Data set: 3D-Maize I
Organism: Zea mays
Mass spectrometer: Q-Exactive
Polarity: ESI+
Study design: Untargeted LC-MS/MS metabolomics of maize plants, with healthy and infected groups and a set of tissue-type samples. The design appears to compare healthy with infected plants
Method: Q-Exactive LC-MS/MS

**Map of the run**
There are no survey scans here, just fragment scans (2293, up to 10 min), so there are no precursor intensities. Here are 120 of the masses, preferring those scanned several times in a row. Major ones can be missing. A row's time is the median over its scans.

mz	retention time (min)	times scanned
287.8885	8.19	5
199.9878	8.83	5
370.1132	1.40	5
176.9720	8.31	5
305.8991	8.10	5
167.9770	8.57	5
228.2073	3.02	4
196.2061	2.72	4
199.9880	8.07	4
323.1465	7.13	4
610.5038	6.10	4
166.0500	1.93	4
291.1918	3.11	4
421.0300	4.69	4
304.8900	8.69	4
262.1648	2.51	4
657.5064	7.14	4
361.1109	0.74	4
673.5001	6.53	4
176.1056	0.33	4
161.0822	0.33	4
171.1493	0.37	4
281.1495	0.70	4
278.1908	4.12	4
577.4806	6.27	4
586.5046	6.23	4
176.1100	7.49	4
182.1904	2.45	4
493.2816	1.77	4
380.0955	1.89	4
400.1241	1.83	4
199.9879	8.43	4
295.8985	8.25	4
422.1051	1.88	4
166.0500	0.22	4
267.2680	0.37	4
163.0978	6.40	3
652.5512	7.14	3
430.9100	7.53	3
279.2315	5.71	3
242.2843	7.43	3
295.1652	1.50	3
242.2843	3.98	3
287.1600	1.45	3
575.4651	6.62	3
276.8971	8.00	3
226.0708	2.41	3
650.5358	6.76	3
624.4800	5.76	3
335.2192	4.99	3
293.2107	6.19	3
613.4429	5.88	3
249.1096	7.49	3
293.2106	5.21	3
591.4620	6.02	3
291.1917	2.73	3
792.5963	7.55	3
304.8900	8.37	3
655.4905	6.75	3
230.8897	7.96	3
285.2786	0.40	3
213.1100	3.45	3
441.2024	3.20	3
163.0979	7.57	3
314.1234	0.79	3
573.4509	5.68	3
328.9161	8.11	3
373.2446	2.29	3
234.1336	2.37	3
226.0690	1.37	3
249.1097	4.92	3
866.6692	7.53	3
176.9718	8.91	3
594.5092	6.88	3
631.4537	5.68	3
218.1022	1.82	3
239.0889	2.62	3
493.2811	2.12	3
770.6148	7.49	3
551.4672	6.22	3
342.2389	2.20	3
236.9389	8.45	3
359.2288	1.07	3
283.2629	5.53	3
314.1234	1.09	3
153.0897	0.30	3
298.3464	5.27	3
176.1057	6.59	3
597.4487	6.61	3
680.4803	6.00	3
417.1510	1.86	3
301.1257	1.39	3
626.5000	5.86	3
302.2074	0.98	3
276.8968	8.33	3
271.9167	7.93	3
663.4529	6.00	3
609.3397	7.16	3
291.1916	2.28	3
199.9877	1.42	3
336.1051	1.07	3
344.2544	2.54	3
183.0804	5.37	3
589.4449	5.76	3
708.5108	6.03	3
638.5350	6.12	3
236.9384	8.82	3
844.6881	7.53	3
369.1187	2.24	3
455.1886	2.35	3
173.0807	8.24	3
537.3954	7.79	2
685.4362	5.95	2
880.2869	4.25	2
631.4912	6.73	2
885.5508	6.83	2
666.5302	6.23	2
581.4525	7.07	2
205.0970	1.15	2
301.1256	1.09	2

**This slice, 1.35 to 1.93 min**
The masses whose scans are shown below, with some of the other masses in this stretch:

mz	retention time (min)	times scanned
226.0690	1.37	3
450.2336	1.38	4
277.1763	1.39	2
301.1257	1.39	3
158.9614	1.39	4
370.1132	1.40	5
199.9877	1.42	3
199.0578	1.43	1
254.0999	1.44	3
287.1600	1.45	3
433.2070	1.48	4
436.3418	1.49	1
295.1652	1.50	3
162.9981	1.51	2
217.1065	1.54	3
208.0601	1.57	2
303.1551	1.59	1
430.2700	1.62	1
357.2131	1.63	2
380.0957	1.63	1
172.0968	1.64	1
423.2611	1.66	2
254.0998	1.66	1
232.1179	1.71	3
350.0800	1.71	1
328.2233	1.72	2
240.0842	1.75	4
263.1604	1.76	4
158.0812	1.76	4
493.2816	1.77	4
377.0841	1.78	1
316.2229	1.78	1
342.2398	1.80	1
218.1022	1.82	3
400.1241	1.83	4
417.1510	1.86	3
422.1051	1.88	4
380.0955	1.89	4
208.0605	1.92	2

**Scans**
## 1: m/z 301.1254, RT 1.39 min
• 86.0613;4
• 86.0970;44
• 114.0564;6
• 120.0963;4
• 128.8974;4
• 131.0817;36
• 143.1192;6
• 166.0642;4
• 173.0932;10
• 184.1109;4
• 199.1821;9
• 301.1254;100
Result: Low-mass fragments fit 131.0817 C5H11N2O2+, 86.0970 C5H12N+. Possible markers: 86.0970 (leucine or isoleucine immonium). Candidate ion formulas, none certain: C10H17N6O5+, score 0.13. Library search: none.

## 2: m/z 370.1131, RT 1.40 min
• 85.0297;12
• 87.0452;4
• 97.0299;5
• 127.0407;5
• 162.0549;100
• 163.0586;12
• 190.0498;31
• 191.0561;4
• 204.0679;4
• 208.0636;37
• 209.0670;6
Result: Likely formula C16H19NO9 ([M+H]+, ion C16H20NO9+). This scan alone may not settle the call.
Fragment ions:
- 162.0549 C9H8NO2+
- 190.0498 C10H8NO3+ (C6H12O6 lost)

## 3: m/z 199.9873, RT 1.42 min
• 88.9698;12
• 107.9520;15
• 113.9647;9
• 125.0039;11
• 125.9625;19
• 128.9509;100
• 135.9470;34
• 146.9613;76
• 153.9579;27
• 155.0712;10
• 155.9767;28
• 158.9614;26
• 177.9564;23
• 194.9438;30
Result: Likely inorganic or metal-containing ion.

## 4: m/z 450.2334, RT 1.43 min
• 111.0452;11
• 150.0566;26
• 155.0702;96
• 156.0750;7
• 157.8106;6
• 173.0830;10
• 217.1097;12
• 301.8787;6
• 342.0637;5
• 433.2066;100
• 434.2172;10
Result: [M+NH4]+ of C20H32O10, probably 1,4,7,14,17,20-hexaoxacyclohexacosane-8,13,21,26-tetrone, O=C1CCCCC(=O)OCCOCCOC(=O)CCCCC(=O)OCCOCCO1.
Fragment ions:
- 111.0452 C6H7O2+
- 155.0702 C8H11O3+
- 217.1097 C13H15NO2+•
- 433.2066 C20H33O10+ (NH3 lost)
- 434.2172 C20H34O10+•
Ranked candidates for C20H32O10 [M+NH4]+:
- 1,4,7,14,17,20-hexaoxacyclohexacosane-8,13,21,26-tetrone, O=C1CCCCC(=O)OCCOCCOC(=O)CCCCC(=O)OCCOCCO1: 0.71
- none of these: 0.29

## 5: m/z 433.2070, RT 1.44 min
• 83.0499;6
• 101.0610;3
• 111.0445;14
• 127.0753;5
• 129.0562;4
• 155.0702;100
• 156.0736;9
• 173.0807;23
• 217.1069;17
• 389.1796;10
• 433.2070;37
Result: Tentatively 1,4,7,14,17,20-hexaoxacyclohexacosane-8,13,21,26-tetrone, O=C1CCCCC(=O)OCCOCCOC(=O)CCCCC(=O)OCCOCCO1 (C20H32O10, [M+H]+).
Fragment ions:
- 83.0499 C5H7O+
- 111.0445 C6H7O2+
- 127.0753 C7H11O2+
- 155.0702 C8H11O3+
- 173.0807 C8H13O4+
- 217.1069 C10H17O5+
- 433.2070 C20H33O10+ precursor
Ranked candidates for C20H32O10 [M+H]+:
- 1,4,7,14,17,20-hexaoxacyclohexacosane-8,13,21,26-tetrone, O=C1CCCCC(=O)OCCOCCOC(=O)CCCCC(=O)OCCOCCO1: 0.67
- none of these: 0.33

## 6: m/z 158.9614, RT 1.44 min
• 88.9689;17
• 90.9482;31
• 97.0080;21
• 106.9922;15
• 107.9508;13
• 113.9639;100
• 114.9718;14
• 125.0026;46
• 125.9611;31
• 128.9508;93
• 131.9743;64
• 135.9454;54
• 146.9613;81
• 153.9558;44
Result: Likely salt cluster ion.

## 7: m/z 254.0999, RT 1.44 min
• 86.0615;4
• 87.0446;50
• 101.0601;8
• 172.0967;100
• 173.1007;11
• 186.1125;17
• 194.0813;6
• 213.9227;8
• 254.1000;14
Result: Tentatively 2-[acetyl(2-acetyloxyethyl)amino]ethyl acetate, CC(=O)OCCN(CCOC(C)=O)C(C)=O (C10H17NO5, [M+Na]+).
Fragment ions:
- 87.0446 C4H7O2+ (C6H10NNaO3 lost)
- 101.0601 C5H9O2+ (C5H8NNaO3 lost)
- 172.0967 C8H14NO3+ (C2H3NaO2 lost)
- 186.1125 C9H16NO3+ (CHNaO2 lost)
- 194.0813 C10H12NO3+
- 254.1000 C10H17NNaO5+ precursor
Ranked candidates for C10H17NO5 [M+Na]+:
- 2-[acetyl(2-acetyloxyethyl)amino]ethyl acetate, CC(=O)OCCN(CCOC(C)=O)C(C)=O: 0.64
- none of these: 0.36

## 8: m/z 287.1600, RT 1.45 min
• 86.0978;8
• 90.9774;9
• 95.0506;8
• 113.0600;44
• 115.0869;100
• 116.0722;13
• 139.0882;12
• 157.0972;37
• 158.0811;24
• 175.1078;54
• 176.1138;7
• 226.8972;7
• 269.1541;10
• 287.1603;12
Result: Low-mass fragments fit 157.0972 C7H13N2O2+, 115.0869 C5H11N2O+, 113.0600 C6H9O2+. Candidate ion formulas, none certain: C13H23N2O5+, score 0.47. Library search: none.

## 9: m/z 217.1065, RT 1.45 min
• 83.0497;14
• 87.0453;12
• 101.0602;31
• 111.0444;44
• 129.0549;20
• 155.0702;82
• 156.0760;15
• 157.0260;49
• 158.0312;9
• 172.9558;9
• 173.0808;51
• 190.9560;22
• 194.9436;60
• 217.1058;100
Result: Low-mass fragments fit 129.0549 C6H9O3+, 111.0444 C6H7O2+, 101.0602 C5H9O2+, 83.0497 C5H7O+. No confident formula. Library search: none.

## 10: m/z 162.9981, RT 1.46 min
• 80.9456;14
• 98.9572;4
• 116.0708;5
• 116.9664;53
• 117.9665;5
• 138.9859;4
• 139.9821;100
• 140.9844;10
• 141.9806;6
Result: Likely inorganic or metal-containing ion.

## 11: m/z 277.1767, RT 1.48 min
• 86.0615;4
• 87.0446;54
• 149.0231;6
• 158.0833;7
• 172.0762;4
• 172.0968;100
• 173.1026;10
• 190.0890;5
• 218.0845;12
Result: Tentative composition C12H25N2O5+.
Fragment ions:
- 87.0446 C4H7O2+ (C8H18N2O3 lost)
- 149.0231 C8H5O3+
- 172.0968 C8H14NO3+ (C4H11NO2 lost)

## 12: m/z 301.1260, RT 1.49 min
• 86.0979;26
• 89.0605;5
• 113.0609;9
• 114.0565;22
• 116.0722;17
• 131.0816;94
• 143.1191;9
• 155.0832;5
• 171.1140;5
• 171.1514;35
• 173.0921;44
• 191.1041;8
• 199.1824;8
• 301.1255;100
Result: Low-mass fragments fit 173.0921 C7H13N2O3+, 131.0816 C5H11N2O2+, 89.0605 C4H9O2+. No confident formula. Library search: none.

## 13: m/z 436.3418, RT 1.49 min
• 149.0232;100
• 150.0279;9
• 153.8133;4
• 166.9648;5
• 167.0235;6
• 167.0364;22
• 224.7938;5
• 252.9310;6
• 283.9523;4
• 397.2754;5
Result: [M+NH4]+ of C26H42O4; a weak lead is Diisononyl phthalate, CC(C)CCCCCCOC(=O)c1ccccc1C(=O)OCCCCCCC(C)C or something close to it. This scan alone may not settle the call.
Fragment ions:
- 149.0232 C8H5O3+
Ranked candidates for C26H42O4 [M+NH4]+:
- Diisononyl phthalate, CC(C)CCCCCCOC(=O)c1ccccc1C(=O)OCCCCCCC(C)C: 0.18
- Dinonyl phthalate, CCCCCCCCCOC(=O)c1ccccc1C(=O)OCCCCCCCCC: 0.04
- none of these: 0.78

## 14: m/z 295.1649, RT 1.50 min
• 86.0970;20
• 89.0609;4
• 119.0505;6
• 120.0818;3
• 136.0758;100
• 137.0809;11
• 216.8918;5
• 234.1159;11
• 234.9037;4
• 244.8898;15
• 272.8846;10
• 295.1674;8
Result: Likely formula C15H22N2O4 ([M+H]+, ion C15H23N2O4+). This scan alone may not settle the call.
Fragment ions:
- 86.0970 C5H12N+
- 136.0758 C8H10NO+ (C7H13NO3 lost)
- 295.1674 C15H23N2O4+ precursor
Ranked candidates for C15H22N2O4 [M+H]+:
- H-Tyr-Leu-OH, CC(C)CC(NC(=O)C(N)Cc1ccc(O)cc1)C(=O)O: 0.04
- H-Tyr-Ile-OH, CCC(C)C(NC(=O)C(N)Cc1ccc(O)cc1)C(=O)O: 0.04
- CCCCC(NC(=O)C(N)Cc1ccc(O)cc1)C(=O)O: 0.03
- none of these: 0.89

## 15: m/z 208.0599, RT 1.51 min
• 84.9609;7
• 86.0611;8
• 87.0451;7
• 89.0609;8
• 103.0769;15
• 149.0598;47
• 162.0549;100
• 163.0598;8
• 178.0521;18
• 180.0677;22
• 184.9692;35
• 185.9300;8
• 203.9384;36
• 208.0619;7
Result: Likely formula C10H9NO4 ([M+H]+, ion C10H10NO4+). This scan alone may not settle the call.
Fragment ions:
- 87.0451 C4H7O2+ (C6H3NO2 lost)
- 149.0598 C9H9O2+ (CHNO2 lost)
- 162.0549 C9H8NO2+ (CH2O2 lost)
- 208.0619 C10H10NO4+ precursor

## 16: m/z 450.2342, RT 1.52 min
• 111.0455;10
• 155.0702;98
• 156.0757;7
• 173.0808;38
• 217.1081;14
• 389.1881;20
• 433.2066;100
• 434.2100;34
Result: [M+NH4]+ of C20H32O10, probably 1,4,7,14,17,20-hexaoxacyclohexacosane-8,13,21,26-tetrone, O=C1CCCCC(=O)OCCOCCOC(=O)CCCCC(=O)OCCOCCO1. Likely class: Carboxylic acids and derivatives.
Fragment ions:
- 155.0702 C8H11O3+
- 173.0808 C8H13O4+
- 217.1081 C10H17O5+
- 433.2066 C20H33O10+ (NH3 lost)
Ranked candidates for C20H32O10 [M+NH4]+:
- 1,4,7,14,17,20-hexaoxacyclohexacosane-8,13,21,26-tetrone, O=C1CCCCC(=O)OCCOCCOC(=O)CCCCC(=O)OCCOCCO1: 0.72
- none of these: 0.28

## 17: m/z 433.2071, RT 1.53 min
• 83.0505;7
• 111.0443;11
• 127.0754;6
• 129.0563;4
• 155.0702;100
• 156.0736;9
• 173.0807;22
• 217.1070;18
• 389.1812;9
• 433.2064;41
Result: Tentatively 1,4,7,14,17,20-hexaoxacyclohexacosane-8,13,21,26-tetrone, O=C1CCCCC(=O)OCCOCCOC(=O)CCCCC(=O)OCCOCCO1 (C20H32O10, [M+H]+).
Fragment ions:
- 111.0443 C6H7O2+
- 127.0754 C7H11O2+
- 155.0702 C8H11O3+
- 173.0807 C8H13O4+
- 217.1070 C10H17O5+
- 389.1812 C18H29O9+ (C2H4O lost)
- 433.2064 C20H33O10+ precursor
Ranked candidates for C20H32O10 [M+H]+:
- 1,4,7,14,17,20-hexaoxacyclohexacosane-8,13,21,26-tetrone, O=C1CCCCC(=O)OCCOCCOC(=O)CCCCC(=O)OCCOCCO1: 0.67
- none of these: 0.33

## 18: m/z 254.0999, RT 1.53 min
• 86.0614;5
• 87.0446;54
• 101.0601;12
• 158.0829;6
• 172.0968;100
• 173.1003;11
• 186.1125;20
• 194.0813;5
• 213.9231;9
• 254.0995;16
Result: Tentatively 2-[acetyl(2-acetyloxyethyl)amino]ethyl acetate, CC(=O)OCCN(CCOC(C)=O)C(C)=O (C10H17NO5, [M+Na]+).
Fragment ions:
- 87.0446 C4H7O2+ (C6H10NNaO3 lost)
- 101.0601 C5H9O2+ (C5H8NNaO3 lost)
- 172.0968 C8H14NO3+ (C2H3NaO2 lost)
- 186.1125 C9H16NO3+ (CHNaO2 lost)
- 194.0813 C10H12NO3+
- 254.0995 C10H17NNaO5+ precursor
Ranked candidates for C10H17NO5 [M+Na]+:
- 2-[acetyl(2-acetyloxyethyl)amino]ethyl acetate, CC(=O)OCCN(CCOC(C)=O)C(C)=O: 0.63
- none of these: 0.37

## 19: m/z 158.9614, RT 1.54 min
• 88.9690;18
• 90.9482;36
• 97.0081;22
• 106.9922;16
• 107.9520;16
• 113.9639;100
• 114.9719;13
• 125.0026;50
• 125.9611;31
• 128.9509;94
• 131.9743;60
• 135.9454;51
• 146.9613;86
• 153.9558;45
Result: Likely salt cluster ion.

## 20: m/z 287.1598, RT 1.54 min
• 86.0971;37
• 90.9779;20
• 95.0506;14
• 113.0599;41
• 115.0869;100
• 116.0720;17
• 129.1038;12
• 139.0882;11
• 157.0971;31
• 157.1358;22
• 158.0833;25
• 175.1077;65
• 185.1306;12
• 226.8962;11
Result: Tentative composition C13H23N2O5+. This spectrum alone may not be enough to confirm it.
Fragment ions:
- 86.0971 C5H12N+
- 113.0599 C6H9O2+ (C7H14N2O3 lost)
- 115.0869 C5H11N2O+ (C8H12O4 lost)
- 157.0971 C7H13N2O2+ (C6H10O3 lost)
- 175.1077 C7H15N2O3+ (C6H8O2 lost)

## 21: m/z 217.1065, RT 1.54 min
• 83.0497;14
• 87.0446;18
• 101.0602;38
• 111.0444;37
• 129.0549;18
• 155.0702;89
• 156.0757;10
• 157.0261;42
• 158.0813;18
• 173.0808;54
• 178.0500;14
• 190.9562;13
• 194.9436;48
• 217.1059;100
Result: Low-mass fragments fit 158.0813 C7H12NO3+, 129.0549 C6H9O3+, 111.0444 C6H7O2+, 101.0602 C5H9O2+, 87.0446 C4H7O2+, 83.0497 C5H7O+. No confident formula. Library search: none.

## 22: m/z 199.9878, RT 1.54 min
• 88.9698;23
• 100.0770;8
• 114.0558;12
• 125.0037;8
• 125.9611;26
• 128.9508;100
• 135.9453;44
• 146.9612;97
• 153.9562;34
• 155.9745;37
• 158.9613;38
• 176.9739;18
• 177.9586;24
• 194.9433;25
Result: Likely inorganic or metal-containing ion.

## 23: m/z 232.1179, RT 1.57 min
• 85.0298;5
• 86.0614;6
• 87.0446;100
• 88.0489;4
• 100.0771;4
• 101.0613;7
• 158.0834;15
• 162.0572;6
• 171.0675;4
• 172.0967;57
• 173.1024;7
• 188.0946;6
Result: Likely formula C10H17NO5 ([M+H]+, ion C10H18NO5+). Likely class: Carboxylic acids and derivatives. This scan alone may not settle the call.
Fragment ions:
- 87.0446 C4H7O2+ (C6H11NO3 lost)
- 172.0967 C8H14NO3+ (C2H4O2 lost)
Ranked candidates for C10H17NO5 [M+H]+:
- 2-[acetyl(2-acetyloxyethyl)amino]ethyl acetate, CC(=O)OCCN(CCOC(C)=O)C(C)=O: 0.05
- 5-(3-carboxypropylamino)-3-methyl-5-oxopentanoic acid, CC(CC(=O)O)CC(=O)NCCCC(=O)O: 0.03
- CC(C)C(NC(=O)CCCC(=O)O)C(=O)O: 0.03
- none of these: 0.89

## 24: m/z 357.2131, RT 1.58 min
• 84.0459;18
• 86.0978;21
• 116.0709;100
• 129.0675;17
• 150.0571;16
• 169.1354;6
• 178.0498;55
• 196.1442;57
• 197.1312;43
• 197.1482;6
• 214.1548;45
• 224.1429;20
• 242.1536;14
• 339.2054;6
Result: Tentative composition C16H29N4O5+. This spectrum alone may not be enough to confirm it.
Fragment ions:
- 116.0709 C5H10NO2+
- 178.0498 C9H8NO3+
- 196.1442 C10H18N3O+ (C6H11NO4 lost)
- 214.1548 C10H20N3O2+ (C6H9NO3 lost)
- 242.1536 C14H18N4+•

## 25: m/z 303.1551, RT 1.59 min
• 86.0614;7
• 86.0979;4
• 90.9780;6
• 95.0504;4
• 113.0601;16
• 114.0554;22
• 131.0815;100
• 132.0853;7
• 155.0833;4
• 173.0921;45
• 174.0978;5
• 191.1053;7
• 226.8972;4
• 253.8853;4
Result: Tentatively CC(=O)NC(CCCN(O)C(=O)C=C(C)CCO)C(=O)O (C13H22N2O6, [M+H]+). This scan alone may not settle the call.
Fragment ions:
- 113.0601 C6H9O2+ (C7H14N2O4 lost)
- 114.0554 C5H8NO2+ (C8H15NO4 lost)
- 131.0815 C5H11N2O2+ (C8H12O4 lost)
- 173.0921 C7H13N2O3+ (C6H10O3 lost)
Ranked candidates for C13H22N2O6 [M+H]+:
- CC(=O)NC(CCCN(O)C(=O)C=C(C)CCO)C(=O)O: 0.67
- none of these: 0.33

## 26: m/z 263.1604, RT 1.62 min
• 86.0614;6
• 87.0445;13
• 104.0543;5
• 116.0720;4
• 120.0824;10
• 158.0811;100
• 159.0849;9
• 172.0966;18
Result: Tentative composition C11H23N2O5+.
Fragment ions:
- 87.0445 C4H7O2+ (C7H16N2O3 lost)
- 158.0811 C7H12NO3+ (C4H11NO2 lost)
- 172.0966 C8H14NO3+ (C3H9NO2 lost)
Ranked candidates:
- NCCOCCOCCNC(=O)CCCC(=O)O as [M+H]+: 0.06
- 2-(butanoylamino)-5-ethoxy-5-oxopentanoic acid, CCCC(=O)NC(CCC(=O)OCC)C(=O)O as [M+NH4]+: 0.06
- none of these: 0.88

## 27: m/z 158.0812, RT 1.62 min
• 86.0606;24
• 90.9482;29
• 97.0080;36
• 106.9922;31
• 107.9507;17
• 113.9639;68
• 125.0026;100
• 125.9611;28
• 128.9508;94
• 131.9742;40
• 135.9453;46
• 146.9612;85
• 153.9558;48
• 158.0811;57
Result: The ion is C7H12NO3+. This ion alone may not settle the call. Much of the strong signal is not assigned to this ion.

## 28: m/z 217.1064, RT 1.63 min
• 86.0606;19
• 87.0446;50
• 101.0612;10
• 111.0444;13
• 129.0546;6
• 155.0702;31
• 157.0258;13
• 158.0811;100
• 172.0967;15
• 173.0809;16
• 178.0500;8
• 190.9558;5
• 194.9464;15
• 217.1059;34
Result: Tentative composition C10H17O5+. This scan alone may not settle the call. Much of the strong signal is not assigned to this ion.

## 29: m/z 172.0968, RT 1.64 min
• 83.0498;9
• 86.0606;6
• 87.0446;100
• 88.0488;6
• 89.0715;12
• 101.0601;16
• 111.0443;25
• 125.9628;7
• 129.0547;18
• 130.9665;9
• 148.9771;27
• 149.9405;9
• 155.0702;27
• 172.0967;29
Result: Tentative composition C8H14NO3+.
Fragment ions:
- 83.0498 C5H7O+ (C3H7NO2 lost)
- 86.0606 C4H8NO+ (C4H6O2 lost)
- 87.0446 C4H7O2+ (C4H7NO lost)
- 101.0601 C5H9O2+ (C3H5NO lost)
- 111.0443 C6H7O2+ (C2H7NO lost)
- 129.0547 C6H9O3+ (C2H5N lost)
- 155.0702 C8H11O3+ (NH3 lost)
- 172.0967 C8H14NO3+ precursor

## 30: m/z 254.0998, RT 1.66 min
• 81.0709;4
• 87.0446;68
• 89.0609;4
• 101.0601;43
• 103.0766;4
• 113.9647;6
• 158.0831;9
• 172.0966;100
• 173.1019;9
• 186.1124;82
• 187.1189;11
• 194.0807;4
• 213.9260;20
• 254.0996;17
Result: Tentatively 2-[acetyl(2-acetyloxyethyl)amino]ethyl acetate, CC(=O)OCCN(CCOC(C)=O)C(C)=O (C10H17NO5, [M+Na]+).
Fragment ions:
- 81.0709 C6H9+ (C4H8NNaO5 lost)
- 87.0446 C4H7O2+ (C6H10NNaO3 lost)
- 89.0609 C4H9O2+ (C6H8NNaO3 lost)
- 101.0601 C5H9O2+ (C5H8NNaO3 lost)
- 103.0766 C5H11O2+ (C5H6NNaO3 lost)
- 172.0966 C8H14NO3+ (C2H3NaO2 lost)
- 186.1124 C9H16NO3+ (CHNaO2 lost)
- 194.0807 C10H12NO3+
- 254.0996 C10H17NNaO5+ precursor
Ranked candidates for C10H17NO5 [M+Na]+:
- 2-[acetyl(2-acetyloxyethyl)amino]ethyl acetate, CC(=O)OCCN(CCOC(C)=O)C(C)=O: 0.61
- none of these: 0.39

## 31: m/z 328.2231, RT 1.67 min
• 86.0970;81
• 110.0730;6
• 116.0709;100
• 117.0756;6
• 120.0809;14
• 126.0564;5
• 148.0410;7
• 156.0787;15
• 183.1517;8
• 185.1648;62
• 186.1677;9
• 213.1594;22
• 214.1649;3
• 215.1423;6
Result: Likely formula C16H29N3O4 ([M+H]+, ion C16H30N3O4+). Likely class: Carboxylic acids and derivatives.
Fragment ions:
- 86.0970 C5H12N+
- 116.0709 C5H10NO2+
- 120.0809 C8H10N+
- 185.1648 C10H21N2O+ (C6H9NO3 lost)
- 213.1594 C11H21N2O2+ (C5H9NO2 lost)
Ranked candidates for C16H29N3O4 [M+H]+:
- Ile-Val-Pro, CCC(C)C(N)C(=O)NC(C(=O)N1CCCC1C(=O)O)C(C)C: 0.10
- Val-Ile-Pro, CCC(C)C(NC(=O)C(N)C(C)C)C(=O)N1CCCC1C(=O)O: 0.08
- Leu-Val-Pro, CC(C)CC(N)C(=O)NC(C(=O)N1CCCC1C(=O)O)C(C)C: 0.06
- Val-Leu-Pro, CC(C)CC(NC(=O)C(N)C(C)C)C(=O)N1CCCC1C(=O)O: 0.04
- none of these: 0.72

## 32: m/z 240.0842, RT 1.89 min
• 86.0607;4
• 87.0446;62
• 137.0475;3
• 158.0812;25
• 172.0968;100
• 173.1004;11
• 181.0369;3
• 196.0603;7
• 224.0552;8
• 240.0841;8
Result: Likely formula C9H15NO5 ([M+Na]+, ion C9H15NNaO5+). This ion alone may not settle the call.
Fragment ions:
- 86.0607 C4H8NO+ (C5H7NaO4 lost)
- 87.0446 C4H7O2+ (C5H8NNaO3 lost)
- 158.0812 C7H12NO3+ (C2H3NaO2 lost)
- 172.0968 C8H14NO3+ (CHNaO2 lost)
- 240.0841 C9H15NNaO5+ precursor

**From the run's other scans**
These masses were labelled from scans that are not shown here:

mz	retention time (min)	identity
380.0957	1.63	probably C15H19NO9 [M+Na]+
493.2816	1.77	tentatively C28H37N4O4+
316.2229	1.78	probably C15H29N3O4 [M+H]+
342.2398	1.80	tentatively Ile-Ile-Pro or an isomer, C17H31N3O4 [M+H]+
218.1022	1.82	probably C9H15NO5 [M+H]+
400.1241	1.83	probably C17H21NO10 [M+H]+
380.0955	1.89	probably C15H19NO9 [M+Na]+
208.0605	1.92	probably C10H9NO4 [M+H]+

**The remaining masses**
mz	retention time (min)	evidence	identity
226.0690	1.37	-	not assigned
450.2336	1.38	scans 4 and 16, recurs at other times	likely 1,4,7,14,17,20-hexaoxacyclohexacosane-8,13,21,26-tetrone, C20H32O10 [M+NH4]+, usually a lab contaminant (perhaps background, or a peak's tail)
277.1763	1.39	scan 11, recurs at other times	tentatively C12H25N2O5+ (perhaps background, or a peak's tail)
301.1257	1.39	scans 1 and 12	not assigned
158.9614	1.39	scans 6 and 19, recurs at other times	probably a salt cluster ion (perhaps background, or a peak's tail)
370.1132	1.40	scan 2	probably C16H19NO9 [M+H]+
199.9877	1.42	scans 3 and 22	probably an inorganic or metal-containing ion
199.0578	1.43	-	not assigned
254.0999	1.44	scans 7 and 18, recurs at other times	tentatively 2-[acetyl(2-acetyloxyethyl)amino]ethyl acetate, C10H17NO5 [M+Na]+, usually a lab contaminant (perhaps background, or a peak's tail)
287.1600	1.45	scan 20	tentatively C13H23N2O5+
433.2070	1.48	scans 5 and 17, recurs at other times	tentatively 1,4,7,14,17,20-hexaoxacyclohexacosane-8,13,21,26-tetrone, C20H32O10 [M+H]+, usually a lab contaminant (perhaps background, or a peak's tail)
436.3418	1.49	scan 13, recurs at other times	tentatively Diisononyl phthalate or an isomer, C26H42O4 [M+NH4]+, usually a lab contaminant (perhaps background, or a peak's tail)
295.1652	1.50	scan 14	probably C15H22N2O4 [M+H]+
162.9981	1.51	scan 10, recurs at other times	probably an inorganic or metal-containing ion (perhaps background, or a peak's tail)
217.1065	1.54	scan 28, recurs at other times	tentatively C10H17O5+ (the spectrum may be mixed) (perhaps background, or a peak's tail)
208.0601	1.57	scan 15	probably C10H9NO4 [M+H]+
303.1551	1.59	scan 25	tentatively CC(=O)NC(CCCN(O)C(=O)C=C(C)CCO)C(=O)O, C13H22N2O6 [M+H]+
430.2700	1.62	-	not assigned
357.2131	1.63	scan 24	tentatively C16H29N4O5+
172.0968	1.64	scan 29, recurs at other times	tentatively C8H14NO3+ (perhaps background, or a peak's tail)
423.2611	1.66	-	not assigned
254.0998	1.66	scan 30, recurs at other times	tentatively 2-[acetyl(2-acetyloxyethyl)amino]ethyl acetate, C10H17NO5 [M+Na]+, usually a lab contaminant (perhaps background, or a peak's tail)
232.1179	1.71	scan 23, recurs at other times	probably C10H17NO5 [M+H]+ (perhaps background, or a peak's tail)
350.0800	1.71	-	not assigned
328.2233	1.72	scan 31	probably C16H29N3O4 [M+H]+
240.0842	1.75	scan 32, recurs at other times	probably C9H15NO5 [M+Na]+ (perhaps background, or a peak's tail)
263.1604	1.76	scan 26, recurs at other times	tentatively C11H23N2O5+ (perhaps background, or a peak's tail)
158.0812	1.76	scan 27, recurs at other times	probably C7H12NO3+ (the spectrum may be mixed) (perhaps background, or a peak's tail)
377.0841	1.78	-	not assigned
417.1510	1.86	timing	probably [M+NH4]+ of the molecule that gives 400.1241 (C17H21NO10)
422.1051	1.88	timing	probably [M+Na]+ of the molecule that gives 400.1241 (C17H21NO10)

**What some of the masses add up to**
- At 1.83 min, 3 masses probably come from one molecule, C17H21NO10: 400.1241 [M+H]+, 422.1051 [M+Na]+ and 417.1510 [M+NH4]+.